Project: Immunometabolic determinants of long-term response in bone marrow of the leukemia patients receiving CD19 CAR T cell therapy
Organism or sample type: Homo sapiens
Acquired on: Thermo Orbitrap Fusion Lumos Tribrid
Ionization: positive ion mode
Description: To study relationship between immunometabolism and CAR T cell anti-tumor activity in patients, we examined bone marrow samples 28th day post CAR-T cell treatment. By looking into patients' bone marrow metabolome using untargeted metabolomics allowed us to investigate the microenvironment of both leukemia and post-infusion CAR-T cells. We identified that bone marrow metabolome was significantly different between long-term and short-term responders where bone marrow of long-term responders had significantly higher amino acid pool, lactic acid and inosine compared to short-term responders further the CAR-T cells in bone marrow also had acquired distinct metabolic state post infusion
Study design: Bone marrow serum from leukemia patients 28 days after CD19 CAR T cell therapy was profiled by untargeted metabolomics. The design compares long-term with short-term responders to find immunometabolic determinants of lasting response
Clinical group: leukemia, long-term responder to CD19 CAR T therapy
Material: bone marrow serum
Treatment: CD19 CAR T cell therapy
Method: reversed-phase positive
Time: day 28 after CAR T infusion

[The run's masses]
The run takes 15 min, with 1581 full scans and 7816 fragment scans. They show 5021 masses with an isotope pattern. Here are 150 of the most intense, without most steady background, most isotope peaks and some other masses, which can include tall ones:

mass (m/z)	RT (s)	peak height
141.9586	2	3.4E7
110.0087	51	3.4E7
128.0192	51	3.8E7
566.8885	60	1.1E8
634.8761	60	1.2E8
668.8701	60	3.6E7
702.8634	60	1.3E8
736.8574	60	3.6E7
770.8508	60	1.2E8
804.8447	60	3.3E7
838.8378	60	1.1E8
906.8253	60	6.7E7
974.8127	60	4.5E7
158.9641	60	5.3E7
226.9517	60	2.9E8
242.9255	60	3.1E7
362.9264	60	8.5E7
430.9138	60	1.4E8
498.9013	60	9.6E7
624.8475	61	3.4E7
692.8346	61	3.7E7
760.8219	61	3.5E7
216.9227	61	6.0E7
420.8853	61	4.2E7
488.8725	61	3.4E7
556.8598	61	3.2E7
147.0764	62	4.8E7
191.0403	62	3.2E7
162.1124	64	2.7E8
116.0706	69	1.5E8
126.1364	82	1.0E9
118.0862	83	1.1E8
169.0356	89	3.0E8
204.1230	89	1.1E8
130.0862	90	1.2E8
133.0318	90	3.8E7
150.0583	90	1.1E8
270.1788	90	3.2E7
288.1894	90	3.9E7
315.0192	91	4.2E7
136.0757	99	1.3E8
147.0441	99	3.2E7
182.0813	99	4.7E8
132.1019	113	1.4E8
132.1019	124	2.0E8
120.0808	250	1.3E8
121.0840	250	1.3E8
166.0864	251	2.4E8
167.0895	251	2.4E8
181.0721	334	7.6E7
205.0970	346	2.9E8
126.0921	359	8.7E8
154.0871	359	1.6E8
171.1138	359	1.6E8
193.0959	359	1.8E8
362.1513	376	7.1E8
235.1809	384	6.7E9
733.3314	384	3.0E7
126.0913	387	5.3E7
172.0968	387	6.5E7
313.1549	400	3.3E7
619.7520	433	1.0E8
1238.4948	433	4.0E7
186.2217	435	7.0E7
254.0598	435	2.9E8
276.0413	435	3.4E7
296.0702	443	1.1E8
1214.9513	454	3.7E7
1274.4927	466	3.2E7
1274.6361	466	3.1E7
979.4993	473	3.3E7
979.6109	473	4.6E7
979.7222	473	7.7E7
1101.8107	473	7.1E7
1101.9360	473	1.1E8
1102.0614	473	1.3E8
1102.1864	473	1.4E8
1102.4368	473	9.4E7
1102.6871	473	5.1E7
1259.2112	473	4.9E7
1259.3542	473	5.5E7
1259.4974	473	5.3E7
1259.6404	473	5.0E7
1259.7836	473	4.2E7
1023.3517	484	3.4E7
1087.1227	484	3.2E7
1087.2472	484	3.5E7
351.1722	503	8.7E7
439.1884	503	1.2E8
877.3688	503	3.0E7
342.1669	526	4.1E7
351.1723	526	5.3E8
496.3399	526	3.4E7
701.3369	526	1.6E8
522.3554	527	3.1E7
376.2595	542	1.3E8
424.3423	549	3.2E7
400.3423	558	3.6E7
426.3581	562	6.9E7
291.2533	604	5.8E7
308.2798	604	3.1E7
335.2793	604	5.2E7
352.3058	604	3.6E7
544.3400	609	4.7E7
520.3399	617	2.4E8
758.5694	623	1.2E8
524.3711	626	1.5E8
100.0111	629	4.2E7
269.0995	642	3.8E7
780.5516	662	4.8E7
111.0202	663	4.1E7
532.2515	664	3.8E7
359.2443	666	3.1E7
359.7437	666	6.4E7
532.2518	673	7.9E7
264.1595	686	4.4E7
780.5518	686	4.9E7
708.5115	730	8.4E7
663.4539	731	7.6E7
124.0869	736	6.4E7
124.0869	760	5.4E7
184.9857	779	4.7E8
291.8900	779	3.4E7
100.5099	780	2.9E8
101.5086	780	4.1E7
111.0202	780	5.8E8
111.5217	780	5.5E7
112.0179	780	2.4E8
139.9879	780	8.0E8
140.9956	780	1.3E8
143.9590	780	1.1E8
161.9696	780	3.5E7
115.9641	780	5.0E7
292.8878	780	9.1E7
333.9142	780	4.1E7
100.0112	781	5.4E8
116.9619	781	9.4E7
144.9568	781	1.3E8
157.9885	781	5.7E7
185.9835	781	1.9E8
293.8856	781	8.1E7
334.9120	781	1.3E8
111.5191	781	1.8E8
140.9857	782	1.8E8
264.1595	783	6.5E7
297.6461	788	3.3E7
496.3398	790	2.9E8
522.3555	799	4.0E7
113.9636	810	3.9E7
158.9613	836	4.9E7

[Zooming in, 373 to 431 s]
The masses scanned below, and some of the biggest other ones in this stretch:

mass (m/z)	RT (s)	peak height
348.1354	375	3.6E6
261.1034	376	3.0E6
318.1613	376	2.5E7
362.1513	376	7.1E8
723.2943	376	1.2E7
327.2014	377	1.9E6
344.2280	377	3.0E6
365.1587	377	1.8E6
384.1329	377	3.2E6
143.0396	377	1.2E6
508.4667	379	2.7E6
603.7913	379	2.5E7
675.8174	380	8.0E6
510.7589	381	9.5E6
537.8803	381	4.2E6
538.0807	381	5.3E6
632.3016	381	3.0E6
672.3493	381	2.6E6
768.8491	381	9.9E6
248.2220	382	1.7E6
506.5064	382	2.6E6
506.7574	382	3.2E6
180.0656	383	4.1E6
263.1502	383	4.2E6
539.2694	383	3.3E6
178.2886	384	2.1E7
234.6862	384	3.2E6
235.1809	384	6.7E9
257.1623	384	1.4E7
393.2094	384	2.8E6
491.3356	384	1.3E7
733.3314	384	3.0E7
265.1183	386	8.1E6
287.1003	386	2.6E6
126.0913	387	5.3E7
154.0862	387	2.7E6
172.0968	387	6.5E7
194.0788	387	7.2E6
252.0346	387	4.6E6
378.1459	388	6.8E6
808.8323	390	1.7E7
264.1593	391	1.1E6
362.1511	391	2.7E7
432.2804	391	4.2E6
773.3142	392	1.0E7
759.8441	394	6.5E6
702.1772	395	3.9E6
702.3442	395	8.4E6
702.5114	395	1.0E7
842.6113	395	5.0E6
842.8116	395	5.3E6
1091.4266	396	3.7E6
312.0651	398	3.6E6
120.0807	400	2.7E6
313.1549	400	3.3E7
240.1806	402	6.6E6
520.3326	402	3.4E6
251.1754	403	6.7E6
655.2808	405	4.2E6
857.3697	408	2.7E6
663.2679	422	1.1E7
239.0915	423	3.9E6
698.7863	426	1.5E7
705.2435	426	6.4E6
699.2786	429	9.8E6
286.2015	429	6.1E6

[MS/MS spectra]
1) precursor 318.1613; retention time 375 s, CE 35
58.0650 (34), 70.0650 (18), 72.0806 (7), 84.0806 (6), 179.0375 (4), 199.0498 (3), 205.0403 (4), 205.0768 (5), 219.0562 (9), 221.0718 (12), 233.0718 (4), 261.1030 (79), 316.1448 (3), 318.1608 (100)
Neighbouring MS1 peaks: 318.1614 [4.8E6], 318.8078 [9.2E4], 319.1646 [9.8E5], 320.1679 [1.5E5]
Composition C17H21FN3O2+; not identified further. Estimated probability 0.99. Likely class: Quinolines and derivatives. Possibly formed in the source.
Assigned peaks: 58.0650 C3H8N+ | 70.0650 C4H8N+ | 72.0806 C4H10N+ | 84.0806 C5H10N+ | 199.0498 C11H7N2O2+ | 205.0403 C10H6FN2O2+ | 205.0768 C11H10FN2O+ | 219.0562 C11H8FN2O2+ (loss of C6H13N) | 221.0718 C11H10FN2O2+ (loss of C6H11N) | 233.0718 C12H10FN2O2+ (loss of C5H11N) | 261.1030 C14H14FN2O2+ (loss of C3H7N) | 318.1608 precursor

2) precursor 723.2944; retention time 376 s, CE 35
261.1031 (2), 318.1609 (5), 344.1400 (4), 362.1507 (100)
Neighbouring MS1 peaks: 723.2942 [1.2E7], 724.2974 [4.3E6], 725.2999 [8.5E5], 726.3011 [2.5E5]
Composition C36H41F2N6O8+; not identified further. Estimated probability 0.96. Likely class: Quinolines and derivatives.

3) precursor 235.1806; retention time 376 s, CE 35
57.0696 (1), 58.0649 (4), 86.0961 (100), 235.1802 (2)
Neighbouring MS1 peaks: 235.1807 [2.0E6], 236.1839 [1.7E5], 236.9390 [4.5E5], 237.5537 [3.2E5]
Ion C14H23N2O+, likely [M+H]+ of C14H22N2O; structure open. Estimated probability 0.99.
Assigned peaks: 86.0961 C5H12N+ | 235.1802 precursor

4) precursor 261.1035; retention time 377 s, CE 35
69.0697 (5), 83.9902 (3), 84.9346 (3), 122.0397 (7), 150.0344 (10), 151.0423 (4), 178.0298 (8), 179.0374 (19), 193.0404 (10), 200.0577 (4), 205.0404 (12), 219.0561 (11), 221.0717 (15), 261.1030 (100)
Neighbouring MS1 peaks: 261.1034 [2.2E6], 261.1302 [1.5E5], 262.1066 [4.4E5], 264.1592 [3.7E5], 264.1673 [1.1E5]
Elutes with scan 1, whose fragments include this mass, so it may be a piece formed before the scan. From this scan alone: Composition C14H14FN2O2+; not identified further. Possibly formed in the source. Estimated probability 0.97.
Assigned peaks: 69.0697 C5H9+ | 122.0397 C7H5FN+ | 150.0344 C8H5FNO+ | 151.0423 C8H6FNO+• | 178.0298 C9H5FNO2+ (loss of C5H9N) | 179.0374 C9H6FNO2+• | 193.0404 C9H6FN2O2+ (loss of C5H8) | 200.0577 C11H8N2O2+• | 205.0404 C10H6FN2O2+ (loss of C4H8) | 219.0561 C11H8FN2O2+ (loss of C3H6) | 221.0717 C11H10FN2O2+ (loss of C3H4) | 261.1030 precursor

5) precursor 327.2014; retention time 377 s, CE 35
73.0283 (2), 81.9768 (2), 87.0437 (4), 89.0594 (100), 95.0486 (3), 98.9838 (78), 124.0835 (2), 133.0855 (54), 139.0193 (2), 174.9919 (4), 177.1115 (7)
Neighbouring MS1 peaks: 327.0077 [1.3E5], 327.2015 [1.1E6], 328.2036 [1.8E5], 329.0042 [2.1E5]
C14H30O8, seen as [M+H]+; assigned to heptaethylene glycol, OCCOCCOCCOCCOCCOCCOCCO. Estimated probability 0.95. Likely class: Organooxygen compounds.
Candidates for C14H30O8 [M+H]+, with the chance of each: heptaethylene glycol, OCCOCCOCCOCCOCCOCCOCCO 0.95 | not listed 0.05
Assigned peaks: 89.0594 C4H9O2+ (piece *CCOCCO) | 133.0855 C6H13O3+ (piece *CCOCCOCCO) | 177.1115 C8H17O4+ (piece *CCOCCOCCOCCO)

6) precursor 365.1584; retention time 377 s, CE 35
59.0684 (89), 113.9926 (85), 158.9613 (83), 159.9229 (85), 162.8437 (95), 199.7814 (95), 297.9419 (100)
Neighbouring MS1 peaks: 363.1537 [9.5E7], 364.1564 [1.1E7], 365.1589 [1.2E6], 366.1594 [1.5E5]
Ion formula probably C14H30KO8+. Another ion of the same compound would help confirm this. Some main peaks are unassigned, so the spectrum may be mixed.

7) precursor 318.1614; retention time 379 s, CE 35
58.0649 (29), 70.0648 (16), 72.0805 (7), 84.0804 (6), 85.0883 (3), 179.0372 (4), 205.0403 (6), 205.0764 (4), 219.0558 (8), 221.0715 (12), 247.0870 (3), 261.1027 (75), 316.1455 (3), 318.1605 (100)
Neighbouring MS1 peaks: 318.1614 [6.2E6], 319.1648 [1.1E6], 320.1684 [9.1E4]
Composition C17H21FN3O2+; not identified further. Estimated probability 0.99. Likely class: Quinolines and derivatives. Possibly formed in the source.
Assigned peaks: 58.0649 C3H8N+ | 70.0648 C4H8N+ | 72.0805 C4H10N+ | 84.0804 C5H10N+ | 205.0403 C10H6FN2O2+ | 205.0764 C11H10FN2O+ | 219.0558 C11H8FN2O2+ (loss of C6H13N) | 221.0715 C11H10FN2O2+ (loss of C6H11N) | 247.0870 C13H12FN2O2+ (loss of C4H9N) | 261.1027 C14H14FN2O2+ (loss of C3H7N) | 318.1605 precursor

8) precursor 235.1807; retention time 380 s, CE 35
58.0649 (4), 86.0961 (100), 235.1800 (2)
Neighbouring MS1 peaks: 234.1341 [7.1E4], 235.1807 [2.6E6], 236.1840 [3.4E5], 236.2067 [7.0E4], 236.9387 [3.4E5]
Ion C14H23N2O+, likely [M+H]+ of C14H22N2O; structure open. Estimated probability 0.99.
Assigned peaks: 58.0649 C3H8N+ | 86.0961 C5H12N+ | 235.1800 precursor

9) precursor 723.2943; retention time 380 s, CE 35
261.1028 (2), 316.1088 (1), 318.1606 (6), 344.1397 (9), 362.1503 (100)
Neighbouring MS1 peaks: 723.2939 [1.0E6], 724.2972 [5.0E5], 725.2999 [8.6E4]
Composition C36H41F2N6O8+; not identified further. Estimated probability 0.96. Likely class: Quinolines and derivatives.

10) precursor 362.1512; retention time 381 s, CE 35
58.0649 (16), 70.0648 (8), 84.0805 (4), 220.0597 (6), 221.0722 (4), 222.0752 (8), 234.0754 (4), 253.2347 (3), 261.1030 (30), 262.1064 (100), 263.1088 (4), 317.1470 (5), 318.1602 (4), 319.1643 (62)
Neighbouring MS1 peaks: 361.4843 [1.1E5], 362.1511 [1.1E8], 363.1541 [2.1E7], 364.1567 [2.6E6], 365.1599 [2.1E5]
Levofloxacin, CC1COc2c(N3CCN(C)CC3)c(F)cc3c(=O)c(C(=O)O)cn1c23 or a close isomer (C18H20FN3O4, [M+H]+). Estimated probability 0.98. Likely class: Quinolines and derivatives.
Candidates for C18H20FN3O4 [M+H]+, with the chance of each: Levofloxacin, CC1COc2c(N3CCN(C)CC3)c(F)cc3c(=O)c(C(=O)O)cn1c23 0.36 | CC1COc2c(N3CCN(C)CC3)c(F)cn3c(=O)c(C(=O)O)cc1c23 0.03 | not listed 0.61
Assigned peaks: 58.0649 C3H8N+ | 70.0648 C4H8N+ | 220.0597 C11H10NO4+ | 222.0752 C11H12NO4+ | 261.1030 C14H14FN2O2+ | 262.1064 C14H16NO4+ | 318.1602 C17H21FN3O2+ (loss of CO2)

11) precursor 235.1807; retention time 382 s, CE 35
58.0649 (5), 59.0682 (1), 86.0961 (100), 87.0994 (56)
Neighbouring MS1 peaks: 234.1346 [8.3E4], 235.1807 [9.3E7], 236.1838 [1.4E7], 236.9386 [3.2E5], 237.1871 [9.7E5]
Ion C14H23N2O+, likely [M+H]+ of C14H22N2O; structure open. Estimated probability 0.99. Likely class: Benzene and substituted derivatives.
Assigned peaks: 58.0649 C3H8N+ | 86.0961 C5H12N+

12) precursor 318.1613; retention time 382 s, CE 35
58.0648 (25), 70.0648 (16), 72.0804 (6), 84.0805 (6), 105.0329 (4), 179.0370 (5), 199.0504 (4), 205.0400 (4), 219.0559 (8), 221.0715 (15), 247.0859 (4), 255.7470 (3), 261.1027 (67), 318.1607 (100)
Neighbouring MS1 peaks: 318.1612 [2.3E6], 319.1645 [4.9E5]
Composition C17H21FN3O2+; not identified further. Estimated probability 0.99. Likely class: Quinolines and derivatives. Possibly formed in the source.
Assigned peaks: 58.0648 C3H8N+ | 70.0648 C4H8N+ | 72.0804 C4H10N+ | 84.0805 C5H10N+ | 105.0329 C7H5O+ | 199.0504 C11H7N2O2+ | 205.0400 C10H6FN2O2+ | 219.0559 C11H8FN2O2+ (loss of C6H13N) | 221.0715 C11H10FN2O2+ (loss of C6H11N) | 261.1027 C14H14FN2O2+ (loss of C3H7N) | 318.1607 precursor

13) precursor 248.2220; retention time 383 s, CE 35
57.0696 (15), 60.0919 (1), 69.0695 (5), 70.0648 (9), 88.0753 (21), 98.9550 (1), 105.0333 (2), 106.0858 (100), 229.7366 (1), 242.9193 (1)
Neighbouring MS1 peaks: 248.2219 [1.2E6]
Composition C13H30NO3+; not identified further. Estimated probability 0.99. Likely class: Organonitrogen compounds.
Assigned peaks: 57.0696 C4H9+ | 69.0695 C5H9+ | 70.0648 C4H8N+ | 88.0753 C4H10NO+ | 106.0858 C4H12NO2+

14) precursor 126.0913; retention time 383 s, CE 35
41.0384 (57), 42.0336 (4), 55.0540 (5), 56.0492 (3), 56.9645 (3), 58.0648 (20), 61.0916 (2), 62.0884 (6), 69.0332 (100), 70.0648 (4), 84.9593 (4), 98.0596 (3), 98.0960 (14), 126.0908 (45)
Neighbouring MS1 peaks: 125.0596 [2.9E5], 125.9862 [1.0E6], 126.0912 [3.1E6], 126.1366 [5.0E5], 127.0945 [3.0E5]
Composition C7H12NO+; not identified further. Possibly formed in the source. Estimated probability 1.00.
Assigned peaks: 41.0384 C3H5+ (loss of C4H7NO) | 55.0540 C4H7+ (loss of C3H5NO) | 58.0648 C3H8N+ (loss of C4H4O) | 69.0332 C4H5O+ (loss of C3H7N) | 98.0960 C6H12N+ (loss of CO) | 126.0908 precursor

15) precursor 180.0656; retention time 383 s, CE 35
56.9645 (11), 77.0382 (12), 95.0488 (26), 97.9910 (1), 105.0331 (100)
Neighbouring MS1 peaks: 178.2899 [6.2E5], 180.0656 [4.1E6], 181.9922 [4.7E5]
Composition C9H10NO3+; not identified further. Estimated probability 1.00. Likely class: Benzene and substituted derivatives.
Assigned peaks: 77.0382 C6H5+ | 95.0488 C6H7O+ (loss of C3H3NO2) | 105.0331 C7H5O+ (loss of C2H5NO2)

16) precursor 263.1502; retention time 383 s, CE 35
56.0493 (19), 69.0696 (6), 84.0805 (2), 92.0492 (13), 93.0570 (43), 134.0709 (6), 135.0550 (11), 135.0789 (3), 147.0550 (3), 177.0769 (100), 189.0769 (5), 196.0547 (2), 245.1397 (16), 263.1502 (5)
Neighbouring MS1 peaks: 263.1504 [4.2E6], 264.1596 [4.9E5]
Ion C13H19N4O2+, likely [M+H]+ of C13H18N4O2; structure open. Estimated probability 0.95.
Assigned peaks: 56.0493 C3H6N+ | 69.0696 C5H9+ | 92.0492 C6H6N+ | 93.0570 C6H7N+• | 134.0709 C7H8N3+ | 135.0550 C7H7N2O+ | 177.0769 C8H9N4O+ (loss of C5H10O) | 189.0769 C9H9N4O+ (loss of C4H10O) | 245.1397 C13H17N4O+ (loss of H2O) | 263.1502 precursor

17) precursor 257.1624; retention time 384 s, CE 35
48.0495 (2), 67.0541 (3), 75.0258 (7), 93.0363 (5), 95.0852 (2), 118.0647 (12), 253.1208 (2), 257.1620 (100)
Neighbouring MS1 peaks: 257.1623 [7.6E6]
Appears at about the same time as scan 3, and together they fit one molecule, C14H22N2O, as [M+H]+ there and [M+Na]+ here. The ion is then C14H22N2NaO+.
Assigned peaks: 67.0541 C5H7+ | 95.0852 C7H11+ | 118.0647 C8H8N+ | 257.1620 precursor

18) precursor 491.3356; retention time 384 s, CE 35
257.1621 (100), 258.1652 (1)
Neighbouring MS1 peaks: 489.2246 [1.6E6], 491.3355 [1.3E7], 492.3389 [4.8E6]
Elutes with scan 3, and the two masses fit one molecule, C14H22N2O, as [M+H]+ there and [2M+Na]+ here. So this ion is probably C28H44N4NaO2+.
Assigned peaks: 257.1621 C14H22N2NaO+

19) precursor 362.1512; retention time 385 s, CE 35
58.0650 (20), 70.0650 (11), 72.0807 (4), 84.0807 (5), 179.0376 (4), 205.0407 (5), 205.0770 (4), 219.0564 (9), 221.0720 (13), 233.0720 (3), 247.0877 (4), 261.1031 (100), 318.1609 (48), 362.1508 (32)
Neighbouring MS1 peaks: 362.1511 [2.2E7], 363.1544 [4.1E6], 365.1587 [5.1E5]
Putatively Levofloxacin (C18H20FN3O4, [M+H]+): C1CN(c2c(F)cc3c(=O)c(C(=O)O)cn4c3c2OCC4C)CCN1C. Belongs to Quinolines and derivatives.
Assigned peaks: 58.0650 C3H8N+ | 70.0650 C4H8N+ | 72.0807 C4H10N+ | 84.0807 C5H10N+ | 205.0407 C10H6FN2O2+ | 205.0770 C11H10FN2O+ | 219.0564 C11H8FN2O2+ | 221.0720 C11H10FN2O2+ | 233.0720 C12H10FN2O2+ | 247.0877 C13H12FN2O2+ | 261.1031 C14H14FN2O2+ | 318.1609 C17H21FN3O2+ (loss of CO2) | 362.1508 precursor

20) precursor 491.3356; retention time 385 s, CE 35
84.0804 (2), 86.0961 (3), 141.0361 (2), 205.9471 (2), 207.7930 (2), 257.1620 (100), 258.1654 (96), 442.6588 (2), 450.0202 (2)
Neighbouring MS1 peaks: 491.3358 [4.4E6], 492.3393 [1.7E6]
Comes out with scan 3, and together they fit one molecule, C14H22N2O, as [M+H]+ there and [2M+Na]+ here. So this ion is probably C28H44N4NaO2+.
Assigned peaks: 257.1620 C14H22N2NaO+

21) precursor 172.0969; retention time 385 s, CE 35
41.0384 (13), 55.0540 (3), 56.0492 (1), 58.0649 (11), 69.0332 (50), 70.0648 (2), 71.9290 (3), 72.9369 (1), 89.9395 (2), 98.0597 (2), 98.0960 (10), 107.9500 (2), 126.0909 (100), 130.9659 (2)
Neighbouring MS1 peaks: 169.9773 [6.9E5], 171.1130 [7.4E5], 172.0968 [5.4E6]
Putatively Levetiracetam acid (C8H13NO3, [M+H]+): CCC(C(=O)O)N1CCCC1=O.
Assigned peaks: 41.0384 C3H5+ | 55.0540 C4H7+ | 56.0492 C3H6N+ | 58.0649 C3H8N+ | 69.0332 C4H5O+ | 70.0648 C4H8N+ pyrrolinium (proline/pyrrolidine immonium) | 98.0597 C5H8NO+ (loss of C3H6O2) | 98.0960 C6H12N+ (loss of C2H2O3) | 126.0909 C7H12NO+ (loss of CH2O2)

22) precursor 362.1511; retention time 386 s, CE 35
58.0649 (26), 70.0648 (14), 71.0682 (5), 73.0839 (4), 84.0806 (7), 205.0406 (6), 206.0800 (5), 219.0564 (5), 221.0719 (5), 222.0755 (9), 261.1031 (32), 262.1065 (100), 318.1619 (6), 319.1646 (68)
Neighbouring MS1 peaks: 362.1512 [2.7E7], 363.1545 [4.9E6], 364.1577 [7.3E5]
Levofloxacin, CC1COc2c(N3CCN(C)CC3)c(F)cc3c(=O)c(C(=O)O)cn1c23 or a close isomer (C18H20FN3O4, [M+H]+). Estimated probability 0.98. Likely class: Quinolines and derivatives.
Candidates for C18H20FN3O4 [M+H]+, with the chance of each: Levofloxacin, CC1COc2c(N3CCN(C)CC3)c(F)cc3c(=O)c(C(=O)O)cn1c23 0.36 | CC1COc2c(N3CCN(C)CC3)c(F)cn3c(=O)c(C(=O)O)cc1c23 0.03 | not listed 0.61
Assigned peaks: 58.0649 C3H8N+ | 70.0648 C4H8N+ | 84.0806 C5H10N+ | 205.0406 C10H6FN2O2+ | 206.0800 C11H12NO3+ | 219.0564 C11H8FN2O2+ | 221.0719 C11H10FN2O2+ | 222.0755 C11H12NO4+ | 261.1031 C14H14FN2O2+ | 262.1065 C14H16NO4+

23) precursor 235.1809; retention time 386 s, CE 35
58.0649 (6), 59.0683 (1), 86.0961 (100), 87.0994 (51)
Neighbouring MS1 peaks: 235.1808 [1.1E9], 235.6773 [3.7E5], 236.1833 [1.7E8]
Ion C14H23N2O+, likely [M+H]+ of C14H22N2O; structure open. Estimated probability 0.99. Likely class: Benzene and substituted derivatives.
Assigned peaks: 58.0649 C3H8N+ | 86.0961 C5H12N+

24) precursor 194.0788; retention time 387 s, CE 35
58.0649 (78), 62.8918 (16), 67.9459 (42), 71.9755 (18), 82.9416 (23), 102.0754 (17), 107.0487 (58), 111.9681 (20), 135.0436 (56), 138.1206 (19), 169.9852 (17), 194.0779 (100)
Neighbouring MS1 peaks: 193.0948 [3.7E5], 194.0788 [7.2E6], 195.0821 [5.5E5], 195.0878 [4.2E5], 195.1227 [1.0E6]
Appears at about the same time as scan 21, and together they fit one molecule, C8H13NO3, as [M+H]+ there and [M+Na]+ here. That would make the ion C8H13NNaO3+.
Assigned peaks: 58.0649 C3H8N+ | 107.0487 C7H7O+ | 135.0436 C8H7O2+ | 194.0779 precursor

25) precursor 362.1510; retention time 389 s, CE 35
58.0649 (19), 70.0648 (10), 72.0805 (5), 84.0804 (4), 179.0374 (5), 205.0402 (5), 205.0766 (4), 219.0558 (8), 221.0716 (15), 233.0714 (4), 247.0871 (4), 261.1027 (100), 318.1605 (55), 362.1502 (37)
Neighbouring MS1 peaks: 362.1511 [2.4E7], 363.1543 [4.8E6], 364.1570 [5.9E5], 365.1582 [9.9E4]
Levofloxacin, C18H20FN3O4, [M+H]+, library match (level 2). SMILES CC1COc2c(N3CCN(C)CC3)c(F)cc3c(=O)c(C(=O)O)cn1c23. Compound class: Organoheterocyclic compounds > Quinolines and derivatives.
Assigned peaks: 58.0649 C3H8N+ | 70.0648 C4H8N+ | 72.0805 C4H10N+ | 84.0804 C5H10N+ | 205.0402 C10H6FN2O2+ | 205.0766 C11H10FN2O+ | 219.0558 C11H8FN2O2+ | 221.0716 C11H10FN2O2+ | 233.0714 C12H10FN2O2+ | 247.0871 C13H12FN2O2+ | 261.1027 C14H14FN2O2+ | 318.1605 C17H21FN3O2+ (loss of CO2) | 362.1502 precursor

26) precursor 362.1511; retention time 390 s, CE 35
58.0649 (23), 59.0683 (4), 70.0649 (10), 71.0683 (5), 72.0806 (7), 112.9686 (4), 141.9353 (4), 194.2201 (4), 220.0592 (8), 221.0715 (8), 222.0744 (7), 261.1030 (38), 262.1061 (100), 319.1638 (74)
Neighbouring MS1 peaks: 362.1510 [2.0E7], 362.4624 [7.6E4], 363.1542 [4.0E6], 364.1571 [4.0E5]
Levofloxacin, CC1COc2c(N3CCN(C)CC3)c(F)cc3c(=O)c(C(=O)O)cn1c23 or a close isomer (C18H20FN3O4, [M+H]+). Estimated probability 0.99. Likely class: Quinolines and derivatives.
Candidates for C18H20FN3O4 [M+H]+, with the chance of each: Levofloxacin, CC1COc2c(N3CCN(C)CC3)c(F)cc3c(=O)c(C(=O)O)cn1c23 0.37 | CC1COc2c(N3CCN(C)CC3)c(F)cn3c(=O)c(C(=O)O)cc1c23 0.03 | not listed 0.60
Assigned peaks: 58.0649 C3H8N+ | 70.0649 C4H8N+ | 72.0806 C4H10N+ | 220.0592 C11H10NO4+ | 221.0715 C11H10FN2O2+ | 222.0744 C11H12NO4+ | 261.1030 C14H14FN2O2+ | 262.1061 C14H16NO4+

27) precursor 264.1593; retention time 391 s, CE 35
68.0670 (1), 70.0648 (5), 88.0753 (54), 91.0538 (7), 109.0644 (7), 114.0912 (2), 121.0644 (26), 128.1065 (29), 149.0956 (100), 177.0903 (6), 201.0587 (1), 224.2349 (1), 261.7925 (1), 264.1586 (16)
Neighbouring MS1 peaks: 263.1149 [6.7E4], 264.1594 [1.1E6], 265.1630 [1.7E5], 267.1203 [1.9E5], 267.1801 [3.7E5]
Composition C15H22NO3+; not identified further. Estimated probability 1.00. Likely class: Organooxygen compounds.
Assigned peaks: 70.0648 C4H8N+ | 88.0753 C4H10NO+ | 91.0538 C7H7+ | 109.0644 C7H9O+ | 121.0644 C8H9O+ | 128.1065 C7H14NO+ | 149.0956 C10H13O+ | 177.0903 C11H13O2+ (loss of C4H9NO) | 264.1586 precursor

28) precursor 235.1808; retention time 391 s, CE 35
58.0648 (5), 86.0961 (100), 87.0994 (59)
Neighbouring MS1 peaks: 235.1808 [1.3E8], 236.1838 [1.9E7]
Ion C14H23N2O+, likely [M+H]+ of C14H22N2O; structure open. Estimated probability 0.99. Likely class: Benzene and substituted derivatives.
Assigned peaks: 58.0648 C3H8N+ | 86.0961 C5H12N+

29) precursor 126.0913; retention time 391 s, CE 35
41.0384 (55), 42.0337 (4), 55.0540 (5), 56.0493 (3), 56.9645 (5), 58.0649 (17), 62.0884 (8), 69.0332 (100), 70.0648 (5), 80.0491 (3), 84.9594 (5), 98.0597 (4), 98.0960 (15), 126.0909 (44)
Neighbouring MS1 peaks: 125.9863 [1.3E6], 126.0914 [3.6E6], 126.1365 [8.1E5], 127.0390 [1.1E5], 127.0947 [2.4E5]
Appears at about the same time as scan 21, which has this ion among its fragments, so it may be a piece broken off in the ion source. From this scan alone: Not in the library, but it fragments like N-Vinyl-2-pyrrolidone (C=CN1CCCC1=O) offset by +14.0157 = +CH2. That gives C7H11NO ([M+H]+). Reads as one more CH2 (methylated form or homolog). The formula is firmer than the structure.
Assigned peaks: 41.0384 C3H5+ (loss of C4H7NO) | 42.0337 C2H4N+ (loss of C5H8O) | 55.0540 C4H7+ (loss of C3H5NO) | 56.0493 C3H6N+ (loss of C4H6O) | 58.0649 C3H8N+ (loss of C4H4O) | 69.0332 C4H5O+ (loss of C3H7N) | 70.0648 C4H8N+ (loss of C3H4O) | 98.0960 C6H12N+ (loss of CO) | 126.0909 precursor

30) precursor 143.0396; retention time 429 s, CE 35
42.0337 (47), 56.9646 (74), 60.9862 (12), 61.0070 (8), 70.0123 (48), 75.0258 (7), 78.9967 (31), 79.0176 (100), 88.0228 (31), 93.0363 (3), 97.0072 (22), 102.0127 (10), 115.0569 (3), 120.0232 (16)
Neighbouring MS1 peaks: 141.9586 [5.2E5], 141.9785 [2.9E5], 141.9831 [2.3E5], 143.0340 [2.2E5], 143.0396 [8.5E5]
No confident formula. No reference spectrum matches.

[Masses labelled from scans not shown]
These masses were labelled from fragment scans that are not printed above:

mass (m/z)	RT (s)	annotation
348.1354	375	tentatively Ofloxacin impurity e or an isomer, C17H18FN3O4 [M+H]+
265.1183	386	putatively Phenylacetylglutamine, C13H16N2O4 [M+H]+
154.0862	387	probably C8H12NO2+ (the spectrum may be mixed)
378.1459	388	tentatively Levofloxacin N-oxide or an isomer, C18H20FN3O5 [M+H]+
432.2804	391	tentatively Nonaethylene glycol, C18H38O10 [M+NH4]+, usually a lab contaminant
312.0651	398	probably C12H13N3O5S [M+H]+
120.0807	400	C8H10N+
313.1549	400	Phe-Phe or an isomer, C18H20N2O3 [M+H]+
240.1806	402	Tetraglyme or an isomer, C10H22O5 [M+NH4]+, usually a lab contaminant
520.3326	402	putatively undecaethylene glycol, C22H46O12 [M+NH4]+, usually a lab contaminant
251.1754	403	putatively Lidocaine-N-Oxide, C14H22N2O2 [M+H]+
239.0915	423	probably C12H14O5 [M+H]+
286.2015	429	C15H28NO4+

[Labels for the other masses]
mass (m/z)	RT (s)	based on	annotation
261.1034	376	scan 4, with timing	C14H14FN2O2+, probably an in-source fragment of the molecule that gives 362.1513 (Levofloxacin or an isomer)
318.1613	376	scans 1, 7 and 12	C17H21FN3O2+
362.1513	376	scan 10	Levofloxacin or an isomer, C18H20FN3O4 [M+H]+
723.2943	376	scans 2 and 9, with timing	probably [2M+H]+ of the molecule that gives 362.1513 (Levofloxacin or an isomer)
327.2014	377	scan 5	heptaethylene glycol, C14H30O8 [M+H]+, usually a lab contaminant
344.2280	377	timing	probably [M+NH4]+ of the molecule that gives 327.2014 (heptaethylene glycol), usually a lab contaminant
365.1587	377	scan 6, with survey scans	probably an isotope peak of 362.1513, and not the ion that its scan alone suggests
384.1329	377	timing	probably [M+Na]+ of the molecule that gives 362.1513 (Levofloxacin or an isomer)
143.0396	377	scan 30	unknown
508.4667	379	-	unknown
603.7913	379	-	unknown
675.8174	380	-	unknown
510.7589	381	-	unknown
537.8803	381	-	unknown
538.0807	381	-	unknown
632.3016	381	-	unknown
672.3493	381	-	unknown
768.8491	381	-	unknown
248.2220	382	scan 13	C13H30NO3+
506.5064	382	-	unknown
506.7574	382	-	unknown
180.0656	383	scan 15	C9H10NO3+
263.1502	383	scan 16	probably C13H18N4O2 [M+H]+
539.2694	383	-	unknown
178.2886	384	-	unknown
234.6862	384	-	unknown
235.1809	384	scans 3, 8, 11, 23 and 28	probably C14H22N2O [M+H]+
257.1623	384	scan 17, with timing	probably [M+Na]+ of the molecule that gives 235.1809 (C14H22N2O)
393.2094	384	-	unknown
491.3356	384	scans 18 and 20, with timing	probably [2M+Na]+ of the molecule that gives 235.1809 (C14H22N2O)
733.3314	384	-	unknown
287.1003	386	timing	probably [M+Na]+ of the molecule that gives 265.1183 (putatively Phenylacetylglutamine)
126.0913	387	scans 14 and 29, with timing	C7H12NO+, probably an in-source fragment of the molecule that gives 172.0968 (putatively Levetiracetam acid)
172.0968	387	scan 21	putatively Levetiracetam acid, C8H13NO3 [M+H]+
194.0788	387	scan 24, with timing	probably [M+Na]+ of the molecule that gives 172.0968 (putatively Levetiracetam acid)
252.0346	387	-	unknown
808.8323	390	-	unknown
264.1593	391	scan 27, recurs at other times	C15H22NO3+ (perhaps background, or a peak's tail)
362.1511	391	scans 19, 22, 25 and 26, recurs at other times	putatively Levofloxacin, C18H20FN3O4 [M+H]+ (perhaps background, or a peak's tail)
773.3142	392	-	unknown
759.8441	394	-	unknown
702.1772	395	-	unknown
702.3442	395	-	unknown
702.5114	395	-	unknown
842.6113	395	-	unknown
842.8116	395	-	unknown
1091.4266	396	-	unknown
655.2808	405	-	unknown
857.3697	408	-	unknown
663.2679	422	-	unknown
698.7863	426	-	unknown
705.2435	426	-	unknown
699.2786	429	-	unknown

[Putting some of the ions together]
- At 376 s, 4 masses probably come from one molecule, Levofloxacin or an isomer (C18H20FN3O4): 362.1513 [M+H]+, 384.1329 [M+Na]+, 723.2943 [2M+H]+ and 261.1034 fragment.
- At 377 s, 2 masses probably come from one molecule, heptaethylene glycol (C14H30O8), usually a lab contaminant: 327.2014 [M+H]+ and 344.2280 [M+NH4]+.
- At 384 s, 3 masses probably come from one molecule, C14H22N2O: 235.1809 [M+H]+, 257.1623 [M+Na]+ and 491.3356 [2M+Na]+.
- At 386 s, 2 masses probably come from one molecule, putatively Phenylacetylglutamine (C13H16N2O4): 265.1183 [M+H]+ and 287.1003 [M+Na]+.
- At 387 s, 3 masses probably come from one molecule, putatively Levetiracetam acid (C8H13NO3): 172.0968 [M+H]+, 194.0788 [M+Na]+ and 126.0913 fragment.